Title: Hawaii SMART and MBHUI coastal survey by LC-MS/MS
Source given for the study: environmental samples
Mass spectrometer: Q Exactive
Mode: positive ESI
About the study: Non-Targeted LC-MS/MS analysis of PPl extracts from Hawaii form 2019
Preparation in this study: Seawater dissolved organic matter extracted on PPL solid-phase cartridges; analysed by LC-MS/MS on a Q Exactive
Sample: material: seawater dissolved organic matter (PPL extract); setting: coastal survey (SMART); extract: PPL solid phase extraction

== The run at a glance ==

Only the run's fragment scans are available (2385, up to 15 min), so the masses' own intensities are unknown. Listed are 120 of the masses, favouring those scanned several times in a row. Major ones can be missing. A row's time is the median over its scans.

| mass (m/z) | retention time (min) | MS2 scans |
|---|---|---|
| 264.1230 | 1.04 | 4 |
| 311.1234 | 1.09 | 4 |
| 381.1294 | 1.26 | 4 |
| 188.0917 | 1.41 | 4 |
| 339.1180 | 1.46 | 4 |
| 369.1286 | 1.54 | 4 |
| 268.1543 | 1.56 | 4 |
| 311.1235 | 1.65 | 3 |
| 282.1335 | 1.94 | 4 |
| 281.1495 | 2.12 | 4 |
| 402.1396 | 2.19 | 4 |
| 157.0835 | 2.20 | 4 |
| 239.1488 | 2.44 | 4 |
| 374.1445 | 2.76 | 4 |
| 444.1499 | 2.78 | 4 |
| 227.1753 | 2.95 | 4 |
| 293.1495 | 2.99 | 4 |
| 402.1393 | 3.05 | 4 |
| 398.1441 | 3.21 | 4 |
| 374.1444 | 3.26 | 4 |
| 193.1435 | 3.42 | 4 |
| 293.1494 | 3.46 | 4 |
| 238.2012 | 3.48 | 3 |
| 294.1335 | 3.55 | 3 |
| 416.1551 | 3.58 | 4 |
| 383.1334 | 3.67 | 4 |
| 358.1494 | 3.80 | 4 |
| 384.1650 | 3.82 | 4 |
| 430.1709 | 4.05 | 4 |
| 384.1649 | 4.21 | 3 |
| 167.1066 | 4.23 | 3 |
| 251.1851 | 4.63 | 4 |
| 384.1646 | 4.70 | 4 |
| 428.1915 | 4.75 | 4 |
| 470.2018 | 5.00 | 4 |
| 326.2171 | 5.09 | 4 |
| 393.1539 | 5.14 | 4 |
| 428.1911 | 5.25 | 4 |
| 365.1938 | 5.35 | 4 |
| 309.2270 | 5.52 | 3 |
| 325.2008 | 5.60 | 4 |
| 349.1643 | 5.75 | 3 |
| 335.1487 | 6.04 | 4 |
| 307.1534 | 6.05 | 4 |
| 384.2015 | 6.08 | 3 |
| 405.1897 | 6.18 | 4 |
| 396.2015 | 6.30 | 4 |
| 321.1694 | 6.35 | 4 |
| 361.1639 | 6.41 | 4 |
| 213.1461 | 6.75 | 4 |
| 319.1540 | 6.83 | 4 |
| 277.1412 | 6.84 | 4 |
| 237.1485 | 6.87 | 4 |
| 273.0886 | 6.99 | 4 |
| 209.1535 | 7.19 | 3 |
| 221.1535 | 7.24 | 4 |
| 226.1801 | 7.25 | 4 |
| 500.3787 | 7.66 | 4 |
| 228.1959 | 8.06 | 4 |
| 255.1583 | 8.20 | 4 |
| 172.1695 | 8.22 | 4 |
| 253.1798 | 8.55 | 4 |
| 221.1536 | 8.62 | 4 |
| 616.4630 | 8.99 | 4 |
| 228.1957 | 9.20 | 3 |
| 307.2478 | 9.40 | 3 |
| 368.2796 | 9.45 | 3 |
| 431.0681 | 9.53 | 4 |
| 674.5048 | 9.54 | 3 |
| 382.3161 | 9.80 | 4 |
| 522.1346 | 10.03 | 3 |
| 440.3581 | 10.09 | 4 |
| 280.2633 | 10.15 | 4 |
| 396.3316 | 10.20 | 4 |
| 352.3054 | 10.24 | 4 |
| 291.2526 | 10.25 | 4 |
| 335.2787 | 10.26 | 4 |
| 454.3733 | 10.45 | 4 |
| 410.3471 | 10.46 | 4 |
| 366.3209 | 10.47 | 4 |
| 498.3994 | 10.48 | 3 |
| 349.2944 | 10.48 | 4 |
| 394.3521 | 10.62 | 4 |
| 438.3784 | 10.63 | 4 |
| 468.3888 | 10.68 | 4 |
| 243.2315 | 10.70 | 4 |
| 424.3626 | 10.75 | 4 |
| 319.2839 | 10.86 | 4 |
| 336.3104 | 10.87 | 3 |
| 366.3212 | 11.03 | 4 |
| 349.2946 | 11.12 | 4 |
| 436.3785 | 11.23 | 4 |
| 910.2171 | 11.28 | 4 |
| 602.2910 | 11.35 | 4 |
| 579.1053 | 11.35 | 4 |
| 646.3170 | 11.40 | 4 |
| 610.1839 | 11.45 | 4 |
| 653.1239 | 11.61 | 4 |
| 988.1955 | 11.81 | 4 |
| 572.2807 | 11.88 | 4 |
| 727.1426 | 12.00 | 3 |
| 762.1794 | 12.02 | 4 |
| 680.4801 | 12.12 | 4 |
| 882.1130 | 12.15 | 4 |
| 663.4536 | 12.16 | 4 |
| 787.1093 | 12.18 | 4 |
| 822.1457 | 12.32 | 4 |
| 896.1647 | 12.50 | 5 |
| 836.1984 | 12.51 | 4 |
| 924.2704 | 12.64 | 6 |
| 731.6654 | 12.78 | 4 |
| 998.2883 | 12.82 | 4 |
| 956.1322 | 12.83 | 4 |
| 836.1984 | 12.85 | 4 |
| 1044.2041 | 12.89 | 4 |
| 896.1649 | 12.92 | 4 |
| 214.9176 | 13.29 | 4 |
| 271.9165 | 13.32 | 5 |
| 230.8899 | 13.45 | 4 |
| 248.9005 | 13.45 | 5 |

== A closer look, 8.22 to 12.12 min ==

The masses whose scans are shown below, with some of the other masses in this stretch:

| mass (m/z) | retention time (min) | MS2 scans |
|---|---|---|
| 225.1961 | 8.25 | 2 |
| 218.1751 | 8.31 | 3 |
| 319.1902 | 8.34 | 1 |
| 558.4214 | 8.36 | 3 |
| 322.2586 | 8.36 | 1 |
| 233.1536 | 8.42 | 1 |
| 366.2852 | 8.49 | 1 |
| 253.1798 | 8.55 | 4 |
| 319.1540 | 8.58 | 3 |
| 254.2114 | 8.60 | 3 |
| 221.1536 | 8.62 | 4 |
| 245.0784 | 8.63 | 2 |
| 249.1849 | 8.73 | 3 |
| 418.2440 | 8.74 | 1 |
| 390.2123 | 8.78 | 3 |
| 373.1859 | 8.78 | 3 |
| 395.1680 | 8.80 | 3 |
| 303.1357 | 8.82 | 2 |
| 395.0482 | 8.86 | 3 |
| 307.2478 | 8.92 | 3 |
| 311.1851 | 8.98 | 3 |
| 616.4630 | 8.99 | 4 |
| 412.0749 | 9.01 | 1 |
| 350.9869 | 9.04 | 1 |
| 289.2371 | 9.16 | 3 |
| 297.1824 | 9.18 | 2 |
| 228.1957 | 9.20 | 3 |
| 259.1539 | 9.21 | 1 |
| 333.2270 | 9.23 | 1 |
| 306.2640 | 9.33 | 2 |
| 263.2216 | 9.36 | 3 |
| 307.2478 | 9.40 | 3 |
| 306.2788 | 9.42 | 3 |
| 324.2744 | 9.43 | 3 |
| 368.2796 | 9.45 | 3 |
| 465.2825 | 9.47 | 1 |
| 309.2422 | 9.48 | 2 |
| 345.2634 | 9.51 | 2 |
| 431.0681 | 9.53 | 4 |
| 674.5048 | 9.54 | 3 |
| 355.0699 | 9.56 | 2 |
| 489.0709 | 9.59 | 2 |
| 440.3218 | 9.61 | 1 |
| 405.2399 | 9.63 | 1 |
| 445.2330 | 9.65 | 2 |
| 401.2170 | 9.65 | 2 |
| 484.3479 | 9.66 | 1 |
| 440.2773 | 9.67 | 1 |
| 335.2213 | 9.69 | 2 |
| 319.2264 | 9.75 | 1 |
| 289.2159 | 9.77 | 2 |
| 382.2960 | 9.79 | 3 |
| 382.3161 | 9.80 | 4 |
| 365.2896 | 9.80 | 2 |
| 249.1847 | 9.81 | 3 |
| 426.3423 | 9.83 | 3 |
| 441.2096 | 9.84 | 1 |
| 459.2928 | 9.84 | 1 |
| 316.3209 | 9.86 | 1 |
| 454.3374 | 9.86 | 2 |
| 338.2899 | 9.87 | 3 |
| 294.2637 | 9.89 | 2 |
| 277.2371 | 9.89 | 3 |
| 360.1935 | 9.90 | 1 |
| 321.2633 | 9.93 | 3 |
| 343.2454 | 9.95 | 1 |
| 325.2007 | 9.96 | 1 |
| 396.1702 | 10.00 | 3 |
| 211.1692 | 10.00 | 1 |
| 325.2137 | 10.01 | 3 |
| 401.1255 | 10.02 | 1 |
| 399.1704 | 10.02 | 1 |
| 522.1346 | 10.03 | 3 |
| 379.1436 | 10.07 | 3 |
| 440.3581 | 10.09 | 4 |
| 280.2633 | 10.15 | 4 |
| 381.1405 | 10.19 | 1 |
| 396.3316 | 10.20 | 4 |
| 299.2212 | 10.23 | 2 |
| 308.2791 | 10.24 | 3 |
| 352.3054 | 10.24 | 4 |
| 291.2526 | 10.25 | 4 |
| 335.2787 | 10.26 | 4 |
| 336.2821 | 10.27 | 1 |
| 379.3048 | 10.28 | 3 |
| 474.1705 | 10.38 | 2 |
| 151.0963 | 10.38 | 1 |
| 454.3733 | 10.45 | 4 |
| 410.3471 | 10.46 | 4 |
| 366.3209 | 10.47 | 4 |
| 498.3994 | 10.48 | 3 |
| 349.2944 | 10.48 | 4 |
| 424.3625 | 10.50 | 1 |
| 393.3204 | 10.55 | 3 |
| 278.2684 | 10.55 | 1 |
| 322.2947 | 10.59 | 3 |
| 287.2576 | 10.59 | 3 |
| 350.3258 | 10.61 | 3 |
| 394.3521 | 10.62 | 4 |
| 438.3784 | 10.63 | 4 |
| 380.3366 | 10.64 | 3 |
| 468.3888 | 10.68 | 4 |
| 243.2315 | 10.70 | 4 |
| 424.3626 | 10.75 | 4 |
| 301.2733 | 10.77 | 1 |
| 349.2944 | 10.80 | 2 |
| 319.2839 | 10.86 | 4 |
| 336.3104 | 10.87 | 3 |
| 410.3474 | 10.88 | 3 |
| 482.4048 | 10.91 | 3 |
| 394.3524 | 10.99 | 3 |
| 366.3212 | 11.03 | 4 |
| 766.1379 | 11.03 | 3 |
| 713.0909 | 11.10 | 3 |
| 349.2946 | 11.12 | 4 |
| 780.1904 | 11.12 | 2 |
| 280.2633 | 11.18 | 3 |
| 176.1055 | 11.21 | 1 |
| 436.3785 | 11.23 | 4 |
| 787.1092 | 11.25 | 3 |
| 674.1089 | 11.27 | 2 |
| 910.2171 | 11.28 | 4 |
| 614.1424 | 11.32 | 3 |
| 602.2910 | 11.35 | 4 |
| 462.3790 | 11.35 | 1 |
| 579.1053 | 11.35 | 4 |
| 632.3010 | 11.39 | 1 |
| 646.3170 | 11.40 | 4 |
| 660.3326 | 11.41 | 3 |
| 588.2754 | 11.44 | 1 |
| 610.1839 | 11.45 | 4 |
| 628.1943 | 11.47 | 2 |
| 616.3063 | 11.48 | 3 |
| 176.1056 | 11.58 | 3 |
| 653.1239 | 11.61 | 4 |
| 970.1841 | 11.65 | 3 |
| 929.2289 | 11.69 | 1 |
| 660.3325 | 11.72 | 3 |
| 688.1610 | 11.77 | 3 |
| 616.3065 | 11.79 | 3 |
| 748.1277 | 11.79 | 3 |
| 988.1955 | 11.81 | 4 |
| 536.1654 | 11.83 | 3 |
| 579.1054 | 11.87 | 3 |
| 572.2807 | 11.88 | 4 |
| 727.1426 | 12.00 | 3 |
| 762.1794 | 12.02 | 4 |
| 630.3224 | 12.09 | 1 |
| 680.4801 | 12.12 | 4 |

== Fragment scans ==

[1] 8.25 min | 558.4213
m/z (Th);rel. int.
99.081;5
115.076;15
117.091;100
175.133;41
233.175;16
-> [M+NH4]+ of C27H56O10; best candidate, uncertain: PPG (9), CC(O)COC(C)COC(C)COC(C)COC(C)COC(C)COC(C)COC(C)COC(C)CO. (p = 0.67). Likely class: Organooxygen compounds.
Ranked candidates for C27H56O10 [M+NH4]+: PPG (9), CC(O)COC(C)COC(C)COC(C)COC(C)COC(C)COC(C)COC(C)COC(C)CO (67%); something else (33%)
Fragment ions: 99.081 C6H11O+; 115.076 C6H11O2+; 117.091 C6H13O2+; 175.133 C9H19O3+; 233.175 C12H25O4+

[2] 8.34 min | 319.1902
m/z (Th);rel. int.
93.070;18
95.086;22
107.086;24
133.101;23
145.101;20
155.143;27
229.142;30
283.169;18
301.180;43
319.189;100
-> Mass differences fit H2O to 301.180, 2 H2O to 283.169. Fragments with one fitting formula: 133.101 C10H13+, 107.086 C8H11+, 95.086 C7H11+, 93.070 C7H9+. No confident formula. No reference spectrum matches.

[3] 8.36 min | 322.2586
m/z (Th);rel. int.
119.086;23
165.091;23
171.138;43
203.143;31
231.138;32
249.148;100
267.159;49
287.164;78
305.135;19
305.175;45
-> Tentative composition C16H36NO5+. A better scan would help confirm this. Much of the strong signal is not assigned to this ion.

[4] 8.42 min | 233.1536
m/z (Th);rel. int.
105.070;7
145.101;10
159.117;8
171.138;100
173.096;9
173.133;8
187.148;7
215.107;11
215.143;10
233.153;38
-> Composition C15H21O2+; not identified further.

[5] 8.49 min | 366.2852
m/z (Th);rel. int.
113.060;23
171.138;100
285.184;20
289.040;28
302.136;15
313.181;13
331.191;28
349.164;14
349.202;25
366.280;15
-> Likely formula C18H36O6 ([M+NH4]+, ion C18H40NO6+). (p = 0.87). Likely class: Fatty Acyls.
Ranked candidates for C18H36O6 [M+NH4]+: 2-[2-[2-(2-ethoxyethoxy)ethoxy]ethoxy]ethyl octanoate, CCCCCCCC(=O)OCCOCCOCCOCCOCC (27%); CCCCC(CC)C(=O)OCCOCCOCCOCCOCC (7%); something else (66%)
Fragment ions: 113.060 C6H9O2+; 171.138 C10H19O2+

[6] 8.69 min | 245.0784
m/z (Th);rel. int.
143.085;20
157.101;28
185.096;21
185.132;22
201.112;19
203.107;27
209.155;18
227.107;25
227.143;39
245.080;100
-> Tentative composition C12H14NaO4+.

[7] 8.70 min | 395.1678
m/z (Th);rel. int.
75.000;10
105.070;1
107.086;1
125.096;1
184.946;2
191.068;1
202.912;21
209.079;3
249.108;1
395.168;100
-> Composition C18H28NaO8+; not identified further. Another ion of the same compound would help confirm this.

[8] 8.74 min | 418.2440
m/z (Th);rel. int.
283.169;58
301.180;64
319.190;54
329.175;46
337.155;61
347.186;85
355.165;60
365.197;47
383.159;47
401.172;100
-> Tentative composition C20H36NO8+. (p = 0.53).
Fragment ions: 283.169 C19H23O2+; 319.190 C19H27O4+; 329.175 C20H25O4+; 347.186 C20H27O5+; 365.197 C20H29O6+

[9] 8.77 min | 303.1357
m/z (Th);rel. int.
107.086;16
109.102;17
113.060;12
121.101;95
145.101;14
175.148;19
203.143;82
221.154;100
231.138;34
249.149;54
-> Fragments with one fitting formula: 145.101 C11H13+, 121.101 C9H13+, 113.060 C6H9O2+, 109.102 C8H13+, 107.086 C8H11+. Candidate ion formulas, none certain: C15H24ClO4+ 0.34. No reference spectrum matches.

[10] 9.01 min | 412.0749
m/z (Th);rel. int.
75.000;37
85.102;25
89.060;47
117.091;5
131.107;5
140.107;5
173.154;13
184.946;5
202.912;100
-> Fragments with one fitting formula: 173.154 C10H21O2+, 131.107 C7H15O2+, 89.060 C4H9O2+, 85.102 C6H13+. Often a marker: 89.060 (polyethylene glycol unit); isomers are possible. No confident formula. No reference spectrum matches.

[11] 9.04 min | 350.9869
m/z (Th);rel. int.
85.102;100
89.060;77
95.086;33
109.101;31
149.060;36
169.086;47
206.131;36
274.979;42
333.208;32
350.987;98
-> Fragments with one fitting formula: 109.101 C8H13+, 95.086 C7H11+, 89.060 C4H9O2+, 85.102 C6H13+. Often a marker: 89.060 (polyethylene glycol unit); isomers are possible. No confident formula. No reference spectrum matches.

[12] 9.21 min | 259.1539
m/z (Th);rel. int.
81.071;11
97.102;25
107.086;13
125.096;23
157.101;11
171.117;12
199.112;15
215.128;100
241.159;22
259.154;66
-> Likely formula C13H22O5 ([M+H]+, ion C13H23O5+). (p = 0.73).
Ranked candidates: 1,4,7-trioxacyclohexadecane-8,16-dione, O=C1CCCCCCCC(=O)OCCOCCO1 as [M+H]+ (40%); 9-[2-(2-hydroxyethoxy)ethoxy]-9-oxononanoic acid, O=C(O)CCCCCCCC(=O)OCCOCCO as [M+H-H2O]+ (5%); bis(2-hydroxyethyl) nonanedioate, O=C(CCCCCCCC(=O)OCCO)OCCO as [M+H-H2O]+ (4%); something else (51%)
Fragment ions: 81.071 C6H9+; 97.102 C7H13+; 107.086 C8H11+; 125.096 C8H13O+; 157.101 C12H13+; 215.128 C11H19O4+; 259.154 C13H23O5+ (precursor)

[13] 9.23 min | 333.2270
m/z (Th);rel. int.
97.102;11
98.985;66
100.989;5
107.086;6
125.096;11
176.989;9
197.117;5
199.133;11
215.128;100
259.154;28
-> Likely formula C17H32O6 ([M+H]+, ion C17H33O6+). (p = 0.75).
Ranked candidates for C17H32O6 [M+H]+: 9-[2-(2-butoxyethoxy)ethoxy]-9-oxononanoic acid, CCCCOCCOCCOC(=O)CCCCCCCC(=O)O (10%); something else (90%)
Fragment ions: 97.102 C7H13+; 107.086 C8H11+; 125.096 C8H13O+; 199.133 C11H19O3+; 215.128 C11H19O4+; 259.154 C13H23O5+

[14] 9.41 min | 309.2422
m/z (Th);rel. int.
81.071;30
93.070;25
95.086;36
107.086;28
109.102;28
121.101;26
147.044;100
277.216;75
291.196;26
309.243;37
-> Composition C19H33O3+; not identified further. (p = 1.00).
Fragment ions: 81.071 C6H9+; 93.070 C7H9+; 95.086 C7H11+; 107.086 C8H11+; 109.102 C8H13+; 121.101 C9H13+; 277.216 C18H29O2+; 309.243 C19H33O3+ (precursor)

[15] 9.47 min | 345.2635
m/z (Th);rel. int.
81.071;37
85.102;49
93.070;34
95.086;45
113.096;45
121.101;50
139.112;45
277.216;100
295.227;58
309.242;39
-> Tentatively the lipid FA 18:1;O3 methyl ester (C19H36O5, [M+H]+). (p = 0.54).
Fragment ions: 81.071 C6H9+; 85.102 C6H13+; 93.070 C7H9+; 95.086 C7H11+; 113.096 C7H13O+; 121.101 C9H13+; 139.112 C9H15O+; 277.216 C18H29O2+; 295.227 C18H31O3+; 309.242 C19H33O3+

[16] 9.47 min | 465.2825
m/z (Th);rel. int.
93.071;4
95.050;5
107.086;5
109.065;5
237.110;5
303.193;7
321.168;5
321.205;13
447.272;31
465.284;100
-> Tentative composition C24H42NaO7+. (p = 0.79).
Fragment ions: 93.071 C7H9+; 95.050 C6H7O+; 107.086 C8H11+; 109.065 C7H9O+; 237.110 C11H18NaO4+; 303.193 C17H28NaO3+; 321.168 C16H26NaO5+; 321.205 C17H30NaO4+; 447.272 C24H40NaO6+; 465.284 C24H42NaO7+ (precursor)

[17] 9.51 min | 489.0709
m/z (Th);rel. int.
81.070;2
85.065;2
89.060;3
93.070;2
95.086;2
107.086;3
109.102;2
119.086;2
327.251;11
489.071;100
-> Fragments with one fitting formula: 119.086 C9H11+, 109.102 C8H13+, 107.086 C8H11+, 95.086 C7H11+, 93.070 C7H9+, 89.060 C4H9O2+, 85.065 C5H9O+, 81.070 C6H9+. Often a marker: 89.060 (polyethylene glycol unit); isomers are possible. No confident formula. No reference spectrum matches.

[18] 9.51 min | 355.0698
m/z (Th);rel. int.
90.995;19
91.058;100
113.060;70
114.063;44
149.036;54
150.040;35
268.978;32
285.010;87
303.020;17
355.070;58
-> Fragments with one fitting formula: 113.060 C6H9O2+. No confident formula. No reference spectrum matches.

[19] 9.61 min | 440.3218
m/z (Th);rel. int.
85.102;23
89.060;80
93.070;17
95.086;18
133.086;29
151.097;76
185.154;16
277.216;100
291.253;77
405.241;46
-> Fragments with one fitting formula: 133.086 C6H13O3+, 95.086 C7H11+, 93.070 C7H9+, 89.060 C4H9O2+, 85.102 C6H13+. Often a marker: 133.086 (polyethylene glycol unit), 89.060 (polyethylene glycol unit); isomers are possible. No confident formula. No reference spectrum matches.

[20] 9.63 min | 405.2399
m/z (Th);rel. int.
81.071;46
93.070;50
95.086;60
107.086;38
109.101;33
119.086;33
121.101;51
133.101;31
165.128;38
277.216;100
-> Fragments with one fitting formula: 165.128 C11H17O+, 133.101 C10H13+, 121.101 C9H13+, 119.086 C9H11+, 109.101 C8H13+, 107.086 C8H11+, 95.086 C7H11+, 93.070 C7H9+, 81.071 C6H9+. No confident formula. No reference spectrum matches.

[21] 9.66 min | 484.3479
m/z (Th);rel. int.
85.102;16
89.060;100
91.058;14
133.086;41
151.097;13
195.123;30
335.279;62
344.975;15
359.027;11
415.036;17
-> Fragments with one fitting formula: 133.086 C6H13O3+, 89.060 C4H9O2+, 85.102 C6H13+. Often a marker: 133.086 (polyethylene glycol unit), 89.060 (polyethylene glycol unit); isomers are possible. Candidate ion formulas, none certain: C23H50NO9+ 0.39. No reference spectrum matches.

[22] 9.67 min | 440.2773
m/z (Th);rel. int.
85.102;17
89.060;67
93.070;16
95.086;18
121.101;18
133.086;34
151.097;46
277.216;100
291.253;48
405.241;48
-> Mass differences fit H2O + NH3 to 405.241. Fragments with one fitting formula: 151.097 C6H15O4+, 133.086 C6H13O3+, 121.101 C9H13+, 95.086 C7H11+, 93.070 C7H9+, 89.060 C4H9O2+, 85.102 C6H13+. Often a marker: 133.086 (polyethylene glycol unit), 89.060 (polyethylene glycol unit); isomers are possible. No confident formula. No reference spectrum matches.

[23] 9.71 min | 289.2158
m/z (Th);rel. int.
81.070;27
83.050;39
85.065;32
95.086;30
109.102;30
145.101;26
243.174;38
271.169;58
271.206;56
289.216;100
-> Composition C19H29O2+; not identified further. (p = 1.00).
Fragment ions: 81.070 C6H9+; 83.050 C5H7O+; 85.065 C5H9O+; 95.086 C7H11+; 109.102 C8H13+; 145.101 C11H13+; 271.206 C19H27O+; 289.216 C19H29O2+ (precursor)

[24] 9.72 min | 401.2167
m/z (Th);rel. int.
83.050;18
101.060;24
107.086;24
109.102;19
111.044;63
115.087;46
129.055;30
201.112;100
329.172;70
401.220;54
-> Composition C20H33O8+; not identified further. (p = 0.99).
Fragment ions: 83.050 C5H7O+; 101.060 C5H9O2+; 107.086 C8H11+; 109.102 C8H13+; 111.044 C6H7O2+; 129.055 C6H9O3+; 201.112 C10H17O4+; 401.220 C20H33O8+ (precursor)

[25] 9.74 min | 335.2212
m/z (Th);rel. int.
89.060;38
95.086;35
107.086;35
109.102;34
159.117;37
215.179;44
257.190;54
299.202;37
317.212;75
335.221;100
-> Composition C20H31O4+; not identified further. (p = 1.00).
Ranked candidates for C20H30O4 [M+H]+: COC(=O)C1(C)CCCC2(C)C3CCC4(O)CC3(CCC12)CC4=O (7%); COC(=O)C1(C)CCCC2(C)C1CCC13CC(CCC21)C(=O)C3O (3%); something else (90%)
Fragment ions: 95.086 C7H11+; 107.086 C8H11+; 109.102 C8H13+; 159.117 C12H15+; 215.179 C16H23+; 257.190 C18H25O+; 299.202 C20H27O2+; 317.212 C20H29O3+; 335.221 C20H31O4+ (precursor)

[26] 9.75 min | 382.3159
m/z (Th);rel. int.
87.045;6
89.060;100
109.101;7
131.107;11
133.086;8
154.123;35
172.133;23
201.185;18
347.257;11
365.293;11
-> Composition C19H44NO6+; not identified further. (p = 0.98). Likely class: Organooxygen compounds.
Fragment ions: 87.045 C4H7O2+; 89.060 C4H9O2+; 109.101 C8H13+; 131.107 C7H15O2+; 133.086 C6H13O3+; 154.123 C9H16NO+; 172.133 C9H18NO2+; 201.185 C12H25O2+

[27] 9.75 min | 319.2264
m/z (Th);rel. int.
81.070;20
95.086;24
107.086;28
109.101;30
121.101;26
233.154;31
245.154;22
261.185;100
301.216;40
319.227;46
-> Composition C20H31O3+; not identified further. (p = 1.00).
Fragment ions: 81.070 C6H9+; 95.086 C7H11+; 107.086 C8H11+; 109.101 C8H13+; 121.101 C9H13+; 233.154 C15H21O2+; 245.154 C16H21O2+; 261.185 C17H25O2+; 301.216 C20H29O2+; 319.227 C20H31O3+ (precursor)

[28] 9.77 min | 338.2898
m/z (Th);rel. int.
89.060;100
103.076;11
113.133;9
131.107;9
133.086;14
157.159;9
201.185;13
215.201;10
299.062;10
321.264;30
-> Likely formula C17H36O5 ([M+NH4]+, ion C17H40NO5+). (p = 0.90). Likely class: Organooxygen compounds.
Fragment ions: 103.076 C5H11O2+; 113.133 C8H17+; 131.107 C7H15O2+; 157.159 C10H21O+; 321.264 C17H37O5+

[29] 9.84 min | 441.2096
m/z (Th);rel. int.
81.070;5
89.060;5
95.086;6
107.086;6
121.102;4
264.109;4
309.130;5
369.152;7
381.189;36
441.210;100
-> Likely formula C20H34O9 ([M+Na]+, ion C20H34NaO9+). (p = 0.93).
Fragment ions: 81.070 C6H9+; 89.060 C4H9O2+; 95.086 C7H11+; 107.086 C8H11+; 121.102 C9H13+; 369.152 C16H26NaO8+; 381.189 C18H30NaO7+; 441.210 C20H34NaO9+ (precursor)

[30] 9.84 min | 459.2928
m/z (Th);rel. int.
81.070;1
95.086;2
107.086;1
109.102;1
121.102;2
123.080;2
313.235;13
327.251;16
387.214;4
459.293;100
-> Likely formula C22H44O8 ([M+Na]+, ion C22H44NaO8+). Another ion of the same compound would help confirm this. (p = 0.87).
Fragment ions: 81.070 C6H9+; 95.086 C7H11+; 107.086 C8H11+; 109.102 C8H13+; 121.102 C9H13+; 123.080 C8H11O+; 313.235 C16H34NaO4+; 327.251 C17H36NaO4+; 459.293 C22H44NaO8+ (precursor)

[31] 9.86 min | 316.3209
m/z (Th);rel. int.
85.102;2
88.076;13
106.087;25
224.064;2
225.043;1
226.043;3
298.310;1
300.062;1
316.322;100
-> Composition C19H42NO2+; not identified further. (p = 1.00).
Fragment ions: 85.102 C6H13+; 298.310 C19H40NO+; 316.322 C19H42NO2+ (precursor)

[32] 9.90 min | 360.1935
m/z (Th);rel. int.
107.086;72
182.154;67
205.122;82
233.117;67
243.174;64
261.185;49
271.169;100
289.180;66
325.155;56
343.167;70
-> Composition C18H31ClNO4+; not identified further. (p = 0.91).
Fragment ions: 107.086 C8H11+; 182.154 C11H20NO+; 243.174 C17H23O+; 261.185 C17H25O2+

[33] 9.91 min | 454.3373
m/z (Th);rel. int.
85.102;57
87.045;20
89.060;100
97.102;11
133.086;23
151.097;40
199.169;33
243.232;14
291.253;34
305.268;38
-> Comes out with scan 30, and together they fit one molecule, C22H44O8, as [M+Na]+ there and [M+NH4]+ here. That would make the ion C22H48NO8+.
Fragment ions: 85.102 C6H13+; 87.045 C4H7O2+; 89.060 C4H9O2+; 97.102 C7H13+; 133.086 C6H13O3+; 151.097 C6H15O4+; 199.169 C12H23O2+; 243.232 C15H31O2+; 291.253 C16H35O4+

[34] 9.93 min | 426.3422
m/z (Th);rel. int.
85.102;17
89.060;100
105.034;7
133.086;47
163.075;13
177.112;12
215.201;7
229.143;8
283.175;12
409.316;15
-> Likely formula C21H44O7 ([M+NH4]+, ion C21H48NO7+). (p = 0.97). Likely class: Organooxygen compounds.
Ranked candidates for C21H44O7 [M+NH4]+: CCCCCCCCCOCCOCCOCCOCCOCCOCCO (49%); something else (51%)
Fragment ions: 85.102 C6H13+; 89.060 C4H9O2+; 105.034 C7H5O+; 133.086 C6H13O3+; 163.075 C10H11O2+; 177.112 C8H17O4+; 215.201 C13H27O2+; 229.143 C12H21O4+; 283.175 C12H27O7+; 409.316 C21H45O7+

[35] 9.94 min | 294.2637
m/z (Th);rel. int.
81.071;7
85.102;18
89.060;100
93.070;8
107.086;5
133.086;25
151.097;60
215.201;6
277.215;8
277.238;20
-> Likely formula C15H32O4 ([M+NH4]+, ion C15H36NO4+). (p = 0.95). Likely class: Organooxygen compounds.
Ranked candidates for C15H32O4 [M+NH4]+: 2-[2-(2-nonoxyethoxy)ethoxy]ethanol, CCCCCCCCCOCCOCCOCCO (45%); 2-[2-[2-(7-methyloctoxy)ethoxy]ethoxy]ethanol, CC(C)CCCCCCOCCOCCOCCO (4%); something else (51%)
Fragment ions: 81.071 C6H9+; 85.102 C6H13+; 93.070 C7H9+; 107.086 C8H11+; 151.097 C6H15O4+; 215.201 C13H27O2+; 277.238 C15H33O4+

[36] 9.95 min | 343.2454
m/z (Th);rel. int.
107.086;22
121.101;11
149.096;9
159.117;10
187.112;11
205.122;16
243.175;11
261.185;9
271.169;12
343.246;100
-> Likely formula C17H36O5 ([M+Na]+, ion C17H36NaO5+). (p = 0.92). Likely class: Organooxygen compounds. Another ion of the same compound would help confirm this.
Fragment ions: 107.086 C8H11+; 121.101 C9H13+; 149.096 C10H13O+; 159.117 C12H15+; 343.246 C17H36NaO5+ (precursor)

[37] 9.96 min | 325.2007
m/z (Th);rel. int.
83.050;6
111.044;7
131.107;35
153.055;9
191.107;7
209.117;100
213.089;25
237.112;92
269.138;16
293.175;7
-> Likely formula C18H28O5 ([M+H]+, ion C18H29O5+). (p = 0.90).
Fragment ions: 83.050 C5H7O+; 111.044 C6H7O2+; 131.107 C7H15O2+; 153.055 C8H9O3+; 191.107 C12H15O2+; 209.117 C12H17O3+; 237.112 C13H17O4+; 269.138 C14H21O5+; 293.175 C17H25O4+

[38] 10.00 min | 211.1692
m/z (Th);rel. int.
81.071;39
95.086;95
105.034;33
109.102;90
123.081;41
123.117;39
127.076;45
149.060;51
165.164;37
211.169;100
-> Likely formula C13H22O2 ([M+H]+, ion C13H23O2+). (p = 0.98).
Fragment ions: 81.071 C6H9+; 95.086 C7H11+; 109.102 C8H13+; 123.081 C8H11O+; 123.117 C9H15+; 127.076 C7H11O2+; 165.164 C12H21+; 211.169 C13H23O2+ (precursor)

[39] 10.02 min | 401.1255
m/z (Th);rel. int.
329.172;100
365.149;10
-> Tentative composition C18H28Cl2NaO4+. Another ion of the same compound would help confirm this. Much of the strong signal is not assigned to this ion.

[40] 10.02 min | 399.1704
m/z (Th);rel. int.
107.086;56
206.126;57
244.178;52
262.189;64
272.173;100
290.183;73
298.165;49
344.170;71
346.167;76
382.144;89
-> Mass differences fit NH3 to 382.144. Fragments with one fitting formula: 107.086 C8H11+. No confident formula. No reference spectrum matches.

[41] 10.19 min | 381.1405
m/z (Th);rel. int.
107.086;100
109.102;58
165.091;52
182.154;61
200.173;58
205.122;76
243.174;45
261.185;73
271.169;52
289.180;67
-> Fragments with one fitting formula: 109.102 C8H13+, 107.086 C8H11+. No confident formula. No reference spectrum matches.

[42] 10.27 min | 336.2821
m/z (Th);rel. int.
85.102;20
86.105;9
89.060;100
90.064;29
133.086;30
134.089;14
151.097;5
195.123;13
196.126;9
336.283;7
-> Tentative composition C18H39O5+. The selected precursor is its M+1 isotope peak. (p = 0.72)

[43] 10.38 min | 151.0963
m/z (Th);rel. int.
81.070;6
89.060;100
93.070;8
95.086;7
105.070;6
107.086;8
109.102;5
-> Likely Triethylene glycol, OCCOCCOCCO (C6H14O4, [M+H]+). (p = 0.79). Likely class: Organooxygen compounds.
Ranked candidates for C6H14O4 [M+H]+: Triethylene glycol, OCCOCCOCCO (79%); something else (21%)
Fragment ions: 89.060 C4H9O2+ (*CCOCCO)

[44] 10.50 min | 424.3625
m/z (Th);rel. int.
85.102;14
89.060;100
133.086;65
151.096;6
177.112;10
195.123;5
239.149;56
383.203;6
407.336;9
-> [M+NH4]+ of C22H46O6; probably Laureth-5, CCCCCCCCCCCCOCCOCCOCCOCCOCCO or a near isomer. (p = 0.81). Likely class: Organooxygen compounds.
Fragment ions: 85.102 C6H13+; 151.096 C6H15O4+; 195.123 C8H19O5+; 239.149 C10H23O6+

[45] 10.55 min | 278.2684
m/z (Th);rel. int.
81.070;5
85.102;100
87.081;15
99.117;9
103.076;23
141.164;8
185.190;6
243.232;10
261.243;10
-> Likely formula C15H32O3 ([M+NH4]+, ion C15H36NO3+). (p = 0.84).
Ranked candidates for C15H32O3 [M+NH4]+: CCCCCCCCCCOCCOCC(C)O (in silico) (19%); something else (81%)
Fragment ions: 81.070 C6H9+; 85.102 C6H13+; 87.081 C5H11O+; 99.117 C7H15+; 103.076 C5H11O2+; 141.164 C10H21+; 185.190 C12H25O+; 243.232 C15H31O2+; 261.243 C15H33O3+

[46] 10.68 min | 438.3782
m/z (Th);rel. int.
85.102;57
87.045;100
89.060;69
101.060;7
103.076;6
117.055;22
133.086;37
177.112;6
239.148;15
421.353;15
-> Tentative composition C23H52NO6+. (p = 0.60).
Ranked candidates for C23H48O6 [M+NH4]+: 2-[2-[2-[2-(2-tridecoxyethoxy)ethoxy]ethoxy]ethoxy]ethanol, CCCCCCCCCCCCCOCCOCCOCCOCCOCCO (14%); something else (86%)
Fragment ions: 85.102 C6H13+; 87.045 C4H7O2+; 101.060 C5H9O2+; 103.076 C5H11O2+; 117.055 C5H9O3+; 421.353 C23H49O6+

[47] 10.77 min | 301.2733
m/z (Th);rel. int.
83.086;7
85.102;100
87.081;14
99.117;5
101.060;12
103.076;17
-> Likely formula C18H36O3 ([M+H]+, ion C18H37O3+). (p = 0.77).
Fragment ions: 83.086 C6H11+; 85.102 C6H13+; 87.081 C5H11O+; 99.117 C7H15+; 101.060 C5H9O2+; 103.076 C5H11O2+

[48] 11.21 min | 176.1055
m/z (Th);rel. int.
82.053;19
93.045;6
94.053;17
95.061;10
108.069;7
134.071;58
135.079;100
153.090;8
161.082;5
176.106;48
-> Fragments with one fitting formula: 134.071 C7H8N3+. No confident formula. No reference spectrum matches.

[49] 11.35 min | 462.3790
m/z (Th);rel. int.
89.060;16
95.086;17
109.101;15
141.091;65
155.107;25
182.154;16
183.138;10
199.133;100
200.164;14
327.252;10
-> Tentative composition C25H52NO6+. Another ion of the same compound would help confirm this. (p = 0.63).
Fragment ions: 95.086 C7H11+; 109.101 C8H13+; 141.091 C8H13O2+; 155.107 C9H15O2+; 182.154 C11H20NO+; 183.138 C11H19O2+; 199.133 C11H19O3+; 200.164 C11H22NO2+

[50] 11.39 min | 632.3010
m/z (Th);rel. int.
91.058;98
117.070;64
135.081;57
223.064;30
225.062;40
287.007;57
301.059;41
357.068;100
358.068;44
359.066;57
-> Fragments with one fitting formula: 135.081 C9H11O+, 117.070 C9H9+. No confident formula. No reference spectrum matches.

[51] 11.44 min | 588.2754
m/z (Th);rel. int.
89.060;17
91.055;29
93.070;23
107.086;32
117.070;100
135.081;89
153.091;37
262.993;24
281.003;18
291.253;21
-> Fragments with one fitting formula: 135.081 C9H11O+, 117.070 C9H9+, 107.086 C8H11+, 93.070 C7H9+, 91.055 C7H7+, 89.060 C4H9O2+. Often a marker: 91.055 (benzyl or tropylium), 89.060 (polyethylene glycol unit); isomers are possible. No confident formula. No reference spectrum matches.

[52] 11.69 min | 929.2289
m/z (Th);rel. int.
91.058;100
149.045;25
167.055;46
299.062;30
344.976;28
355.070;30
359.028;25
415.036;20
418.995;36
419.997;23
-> Likely siloxane background ion. (p = 0.95)

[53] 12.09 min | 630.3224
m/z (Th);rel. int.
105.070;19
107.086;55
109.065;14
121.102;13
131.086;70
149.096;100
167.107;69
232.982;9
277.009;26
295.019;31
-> Fragments with one fitting formula: 149.096 C10H13O+, 131.086 C10H11+, 121.102 C9H13+, 109.065 C7H9O+, 107.086 C8H11+, 105.070 C8H9+. No confident formula. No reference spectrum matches.

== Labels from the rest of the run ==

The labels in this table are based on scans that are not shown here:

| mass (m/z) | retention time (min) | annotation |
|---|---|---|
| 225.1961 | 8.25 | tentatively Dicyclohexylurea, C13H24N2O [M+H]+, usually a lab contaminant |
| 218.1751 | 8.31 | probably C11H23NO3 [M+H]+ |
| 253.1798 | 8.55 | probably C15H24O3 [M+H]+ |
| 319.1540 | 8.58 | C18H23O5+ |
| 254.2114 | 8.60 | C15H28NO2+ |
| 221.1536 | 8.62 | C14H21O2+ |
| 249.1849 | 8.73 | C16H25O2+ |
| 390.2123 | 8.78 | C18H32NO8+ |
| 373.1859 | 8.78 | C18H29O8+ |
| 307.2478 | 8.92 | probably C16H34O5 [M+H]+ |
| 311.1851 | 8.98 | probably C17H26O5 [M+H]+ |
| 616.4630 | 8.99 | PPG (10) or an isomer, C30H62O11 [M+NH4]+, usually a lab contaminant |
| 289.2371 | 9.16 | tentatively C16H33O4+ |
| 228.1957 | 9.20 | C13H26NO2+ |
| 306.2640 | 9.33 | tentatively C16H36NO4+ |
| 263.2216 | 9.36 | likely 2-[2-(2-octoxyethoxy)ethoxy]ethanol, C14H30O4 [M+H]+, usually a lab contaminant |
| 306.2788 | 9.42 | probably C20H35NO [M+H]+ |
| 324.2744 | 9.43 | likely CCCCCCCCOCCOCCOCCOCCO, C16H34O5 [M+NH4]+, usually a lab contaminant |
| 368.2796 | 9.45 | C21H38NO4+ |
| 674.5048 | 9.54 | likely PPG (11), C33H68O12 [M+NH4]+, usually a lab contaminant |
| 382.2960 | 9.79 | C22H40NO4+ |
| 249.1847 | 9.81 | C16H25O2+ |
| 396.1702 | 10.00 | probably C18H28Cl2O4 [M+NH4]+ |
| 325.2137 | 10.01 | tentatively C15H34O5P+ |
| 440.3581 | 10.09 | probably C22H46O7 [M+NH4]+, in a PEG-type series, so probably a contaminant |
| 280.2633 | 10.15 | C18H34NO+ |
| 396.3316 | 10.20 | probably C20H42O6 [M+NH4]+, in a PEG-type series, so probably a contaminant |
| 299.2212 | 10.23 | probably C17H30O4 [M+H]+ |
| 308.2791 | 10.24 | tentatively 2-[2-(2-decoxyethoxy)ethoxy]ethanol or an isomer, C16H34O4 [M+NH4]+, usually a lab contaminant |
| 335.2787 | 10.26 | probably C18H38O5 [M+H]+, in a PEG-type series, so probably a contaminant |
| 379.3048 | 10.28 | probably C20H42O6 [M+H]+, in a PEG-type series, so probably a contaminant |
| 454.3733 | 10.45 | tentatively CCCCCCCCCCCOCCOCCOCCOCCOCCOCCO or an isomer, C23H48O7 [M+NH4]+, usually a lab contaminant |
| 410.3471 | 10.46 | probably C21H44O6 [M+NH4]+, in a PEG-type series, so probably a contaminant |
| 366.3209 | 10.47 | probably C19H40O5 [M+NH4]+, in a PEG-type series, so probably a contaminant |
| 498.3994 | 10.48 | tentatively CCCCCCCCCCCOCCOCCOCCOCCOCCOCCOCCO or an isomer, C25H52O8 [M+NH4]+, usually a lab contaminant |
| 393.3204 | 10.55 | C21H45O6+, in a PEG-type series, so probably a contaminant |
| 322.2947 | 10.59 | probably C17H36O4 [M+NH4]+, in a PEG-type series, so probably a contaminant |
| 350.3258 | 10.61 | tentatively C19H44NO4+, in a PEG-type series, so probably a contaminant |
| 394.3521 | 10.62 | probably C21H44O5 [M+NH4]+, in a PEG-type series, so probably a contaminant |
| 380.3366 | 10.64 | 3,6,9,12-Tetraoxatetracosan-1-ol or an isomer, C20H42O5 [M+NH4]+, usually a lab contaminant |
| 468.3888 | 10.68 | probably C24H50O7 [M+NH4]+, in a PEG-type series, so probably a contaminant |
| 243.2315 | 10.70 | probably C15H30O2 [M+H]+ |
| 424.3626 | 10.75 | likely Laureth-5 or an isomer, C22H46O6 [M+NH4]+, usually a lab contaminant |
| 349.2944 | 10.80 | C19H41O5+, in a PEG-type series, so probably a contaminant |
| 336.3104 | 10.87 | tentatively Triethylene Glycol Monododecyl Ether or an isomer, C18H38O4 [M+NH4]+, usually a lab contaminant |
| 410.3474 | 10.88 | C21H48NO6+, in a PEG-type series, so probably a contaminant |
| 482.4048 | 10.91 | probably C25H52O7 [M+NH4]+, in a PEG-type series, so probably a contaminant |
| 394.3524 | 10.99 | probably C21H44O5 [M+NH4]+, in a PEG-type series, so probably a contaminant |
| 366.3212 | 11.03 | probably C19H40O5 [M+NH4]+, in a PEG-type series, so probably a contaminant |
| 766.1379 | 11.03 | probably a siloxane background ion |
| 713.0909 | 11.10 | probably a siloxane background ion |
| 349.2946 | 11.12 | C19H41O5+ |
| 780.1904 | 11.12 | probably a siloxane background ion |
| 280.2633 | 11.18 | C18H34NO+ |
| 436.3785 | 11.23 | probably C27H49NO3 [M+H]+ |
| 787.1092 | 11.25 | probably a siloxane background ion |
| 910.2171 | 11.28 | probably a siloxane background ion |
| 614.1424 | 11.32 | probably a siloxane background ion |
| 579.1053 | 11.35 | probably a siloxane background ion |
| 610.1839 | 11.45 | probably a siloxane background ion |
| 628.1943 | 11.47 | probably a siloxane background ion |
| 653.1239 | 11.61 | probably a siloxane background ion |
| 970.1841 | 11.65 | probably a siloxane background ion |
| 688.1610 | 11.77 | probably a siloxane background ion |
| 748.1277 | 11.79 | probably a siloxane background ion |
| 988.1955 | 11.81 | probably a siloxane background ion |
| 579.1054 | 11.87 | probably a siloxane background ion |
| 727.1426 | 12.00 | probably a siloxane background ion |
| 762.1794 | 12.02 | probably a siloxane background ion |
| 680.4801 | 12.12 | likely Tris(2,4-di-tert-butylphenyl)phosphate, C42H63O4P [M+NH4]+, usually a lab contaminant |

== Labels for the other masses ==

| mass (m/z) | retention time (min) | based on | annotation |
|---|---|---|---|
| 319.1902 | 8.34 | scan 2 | not assigned |
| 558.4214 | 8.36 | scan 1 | tentatively PPG (9), C27H56O10 [M+NH4]+, usually a lab contaminant |
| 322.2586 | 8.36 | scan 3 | tentatively C16H36NO5+ (the spectrum may be mixed) |
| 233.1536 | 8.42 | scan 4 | probably C15H21O2+ |
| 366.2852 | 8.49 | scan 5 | probably C18H36O6 [M+NH4]+ |
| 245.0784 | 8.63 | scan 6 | tentatively C12H14NaO4+ |
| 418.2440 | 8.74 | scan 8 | tentatively C20H36NO8+ |
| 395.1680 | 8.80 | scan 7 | probably C18H28NaO8+ |
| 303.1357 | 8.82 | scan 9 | not assigned |
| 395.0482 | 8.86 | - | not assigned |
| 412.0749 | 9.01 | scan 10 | not assigned |
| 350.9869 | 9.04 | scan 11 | not assigned |
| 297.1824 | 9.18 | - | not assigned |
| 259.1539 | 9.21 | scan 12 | probably C13H22O5 [M+H]+ |
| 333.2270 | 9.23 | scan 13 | probably C17H32O6 [M+H]+ |
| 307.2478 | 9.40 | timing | probably [M+H]+ of the molecule that gives 324.2744 (likely CCCCCCCCOCCOCCOCCOCCO), usually a lab contaminant |
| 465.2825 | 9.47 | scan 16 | tentatively C24H42NaO7+ |
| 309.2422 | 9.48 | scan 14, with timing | probably [M+H-2H2O]+ of the molecule that gives 345.2634 (tentatively FA 18:1;O3 methyl ester) |
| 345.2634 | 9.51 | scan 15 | tentatively FA 18:1;O3 methyl ester, C19H36O5 [M+H]+ |
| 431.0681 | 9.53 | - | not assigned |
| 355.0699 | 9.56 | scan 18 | not assigned |
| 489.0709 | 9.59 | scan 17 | not assigned |
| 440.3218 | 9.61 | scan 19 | not assigned |
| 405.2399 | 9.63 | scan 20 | not assigned |
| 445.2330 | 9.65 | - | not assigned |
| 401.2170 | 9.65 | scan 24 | C20H33O8+ |
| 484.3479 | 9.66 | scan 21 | not assigned |
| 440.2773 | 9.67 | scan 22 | not assigned |
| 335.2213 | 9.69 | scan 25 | C20H31O4+ |
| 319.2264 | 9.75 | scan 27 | C20H31O3+ |
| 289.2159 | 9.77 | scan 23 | C19H29O2+ |
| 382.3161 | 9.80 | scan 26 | C19H44NO6+ |
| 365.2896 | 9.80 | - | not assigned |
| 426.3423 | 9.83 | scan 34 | probably C21H44O7 [M+NH4]+ |
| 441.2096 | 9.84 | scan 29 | probably C20H34O9 [M+Na]+ |
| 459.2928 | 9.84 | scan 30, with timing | probably [M+Na]+ of the molecule that gives 454.3374 (C22H44O8) |
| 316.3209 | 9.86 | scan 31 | C19H42NO2+ |
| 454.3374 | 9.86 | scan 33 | probably C22H44O8 [M+NH4]+ |
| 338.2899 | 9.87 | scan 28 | probably C17H36O5 [M+NH4]+ |
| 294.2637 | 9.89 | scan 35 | probably C15H32O4 [M+NH4]+ |
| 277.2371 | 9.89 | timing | probably [M+H]+ of the molecule that gives 294.2637 (C15H32O4) |
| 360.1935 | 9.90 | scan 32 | C18H31ClNO4+ |
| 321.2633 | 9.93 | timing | probably [M+H]+ of the molecule that gives 338.2899 (C17H36O5) |
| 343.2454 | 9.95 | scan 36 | probably C17H36O5 [M+Na]+ |
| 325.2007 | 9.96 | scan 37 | probably C18H28O5 [M+H]+ |
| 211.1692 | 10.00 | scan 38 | probably C13H22O2 [M+H]+ |
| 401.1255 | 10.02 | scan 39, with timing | probably [M+Na]+ of the molecule that gives 396.1702 (C18H28Cl2O4) |
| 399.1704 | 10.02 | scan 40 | not assigned |
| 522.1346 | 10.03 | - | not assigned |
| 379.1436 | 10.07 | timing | probably [M+H]+ of the molecule that gives 396.1702 (C18H28Cl2O4) |
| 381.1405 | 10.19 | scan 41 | not assigned |
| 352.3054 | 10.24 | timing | probably [M+NH4]+ of the molecule that gives 335.2787 (C18H38O5), in a PEG-type series, so probably a contaminant |
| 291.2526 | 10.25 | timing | probably [M+H]+ of the molecule that gives 308.2791 (tentatively 2-[2-(2-decoxyethoxy)ethoxy]ethanol or an isomer), usually a lab contaminant |
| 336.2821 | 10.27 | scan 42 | perhaps an isotope peak of C18H39O5+ |
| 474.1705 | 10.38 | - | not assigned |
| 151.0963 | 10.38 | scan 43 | likely Triethylene glycol, C6H14O4 [M+H]+, usually a lab contaminant |
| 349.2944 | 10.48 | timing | probably [M+H]+ of the molecule that gives 366.3209 (C19H40O5), in a PEG-type series, so probably a contaminant |
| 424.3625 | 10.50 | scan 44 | likely Laureth-5 or an isomer, C22H46O6 [M+NH4]+, usually a lab contaminant |
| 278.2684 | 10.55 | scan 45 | probably C15H32O3 [M+NH4]+, in a PEG-type series, so probably a contaminant |
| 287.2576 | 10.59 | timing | probably [M+H-H2O]+ of the molecule that gives 322.2947 (C17H36O4), in a PEG-type series, so probably a contaminant |
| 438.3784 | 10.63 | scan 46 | tentatively C23H52NO6+, in a PEG-type series, so probably a contaminant |
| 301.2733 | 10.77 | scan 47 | probably C18H36O3 [M+H]+ |
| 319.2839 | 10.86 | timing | probably [M+H]+ of the molecule that gives 336.3104 (tentatively Triethylene Glycol Monododecyl Ether or an isomer), usually a lab contaminant |
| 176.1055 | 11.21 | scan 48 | not assigned |
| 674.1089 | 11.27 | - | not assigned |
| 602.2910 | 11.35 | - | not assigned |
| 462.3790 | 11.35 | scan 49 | tentatively C25H52NO6+ |
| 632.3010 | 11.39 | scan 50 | not assigned |
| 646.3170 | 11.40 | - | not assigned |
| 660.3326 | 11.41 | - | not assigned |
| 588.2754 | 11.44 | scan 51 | not assigned |
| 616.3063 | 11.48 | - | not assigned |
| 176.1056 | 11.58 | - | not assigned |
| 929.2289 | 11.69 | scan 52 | probably a siloxane background ion |
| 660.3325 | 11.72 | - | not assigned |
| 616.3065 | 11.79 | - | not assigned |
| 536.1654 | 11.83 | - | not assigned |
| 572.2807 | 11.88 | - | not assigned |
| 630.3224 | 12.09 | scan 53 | not assigned |

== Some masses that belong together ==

- At 9.43 min, 2 masses probably come from one molecule, likely CCCCCCCCOCCOCCOCCOCCO (C16H34O5), usually a lab contaminant: 324.2744 [M+NH4]+ and 307.2478 [M+H]+.
- At 9.51 min, 2 masses probably come from one molecule, tentatively FA 18:1;O3 methyl ester (C19H36O5): 345.2634 [M+H]+ and 309.2422 [M+H-2H2O]+.
- At 9.86 min, 2 masses probably come from one molecule, C22H44O8: 454.3374 [M+NH4]+ and 459.2928 [M+Na]+.
- At 9.87 min, 2 masses probably come from one molecule, C17H36O5: 338.2899 [M+NH4]+ and 321.2633 [M+H]+.
- At 9.89 min, 2 masses probably come from one molecule, C15H32O4: 294.2637 [M+NH4]+ and 277.2371 [M+H]+.
- At 10.00 min, 3 masses probably come from one molecule, C18H28Cl2O4: 396.1702 [M+NH4]+, 379.1436 [M+H]+ and 401.1255 [M+Na]+.
- At 10.24 min, 2 masses probably come from one molecule, tentatively 2-[2-(2-decoxyethoxy)ethoxy]ethanol or an isomer (C16H34O4), usually a lab contaminant: 308.2791 [M+NH4]+ and 291.2526 [M+H]+.
- At 10.26 min, 2 masses probably come from one molecule, C18H38O5, in a PEG-type series, so probably a contaminant: 335.2787 [M+H]+ and 352.3054 [M+NH4]+.
- At 10.47 min, 2 masses probably come from one molecule, C19H40O5, in a PEG-type series, so probably a contaminant: 366.3209 [M+NH4]+ and 349.2944 [M+H]+.
- At 10.59 min, 2 masses probably come from one molecule, C17H36O4, in a PEG-type series, so probably a contaminant: 322.2947 [M+NH4]+ and 287.2576 [M+H-H2O]+.
- At 10.87 min, 2 masses probably come from one molecule, tentatively Triethylene Glycol Monododecyl Ether or an isomer (C18H38O4), usually a lab contaminant: 336.3104 [M+NH4]+ and 319.2839 [M+H]+.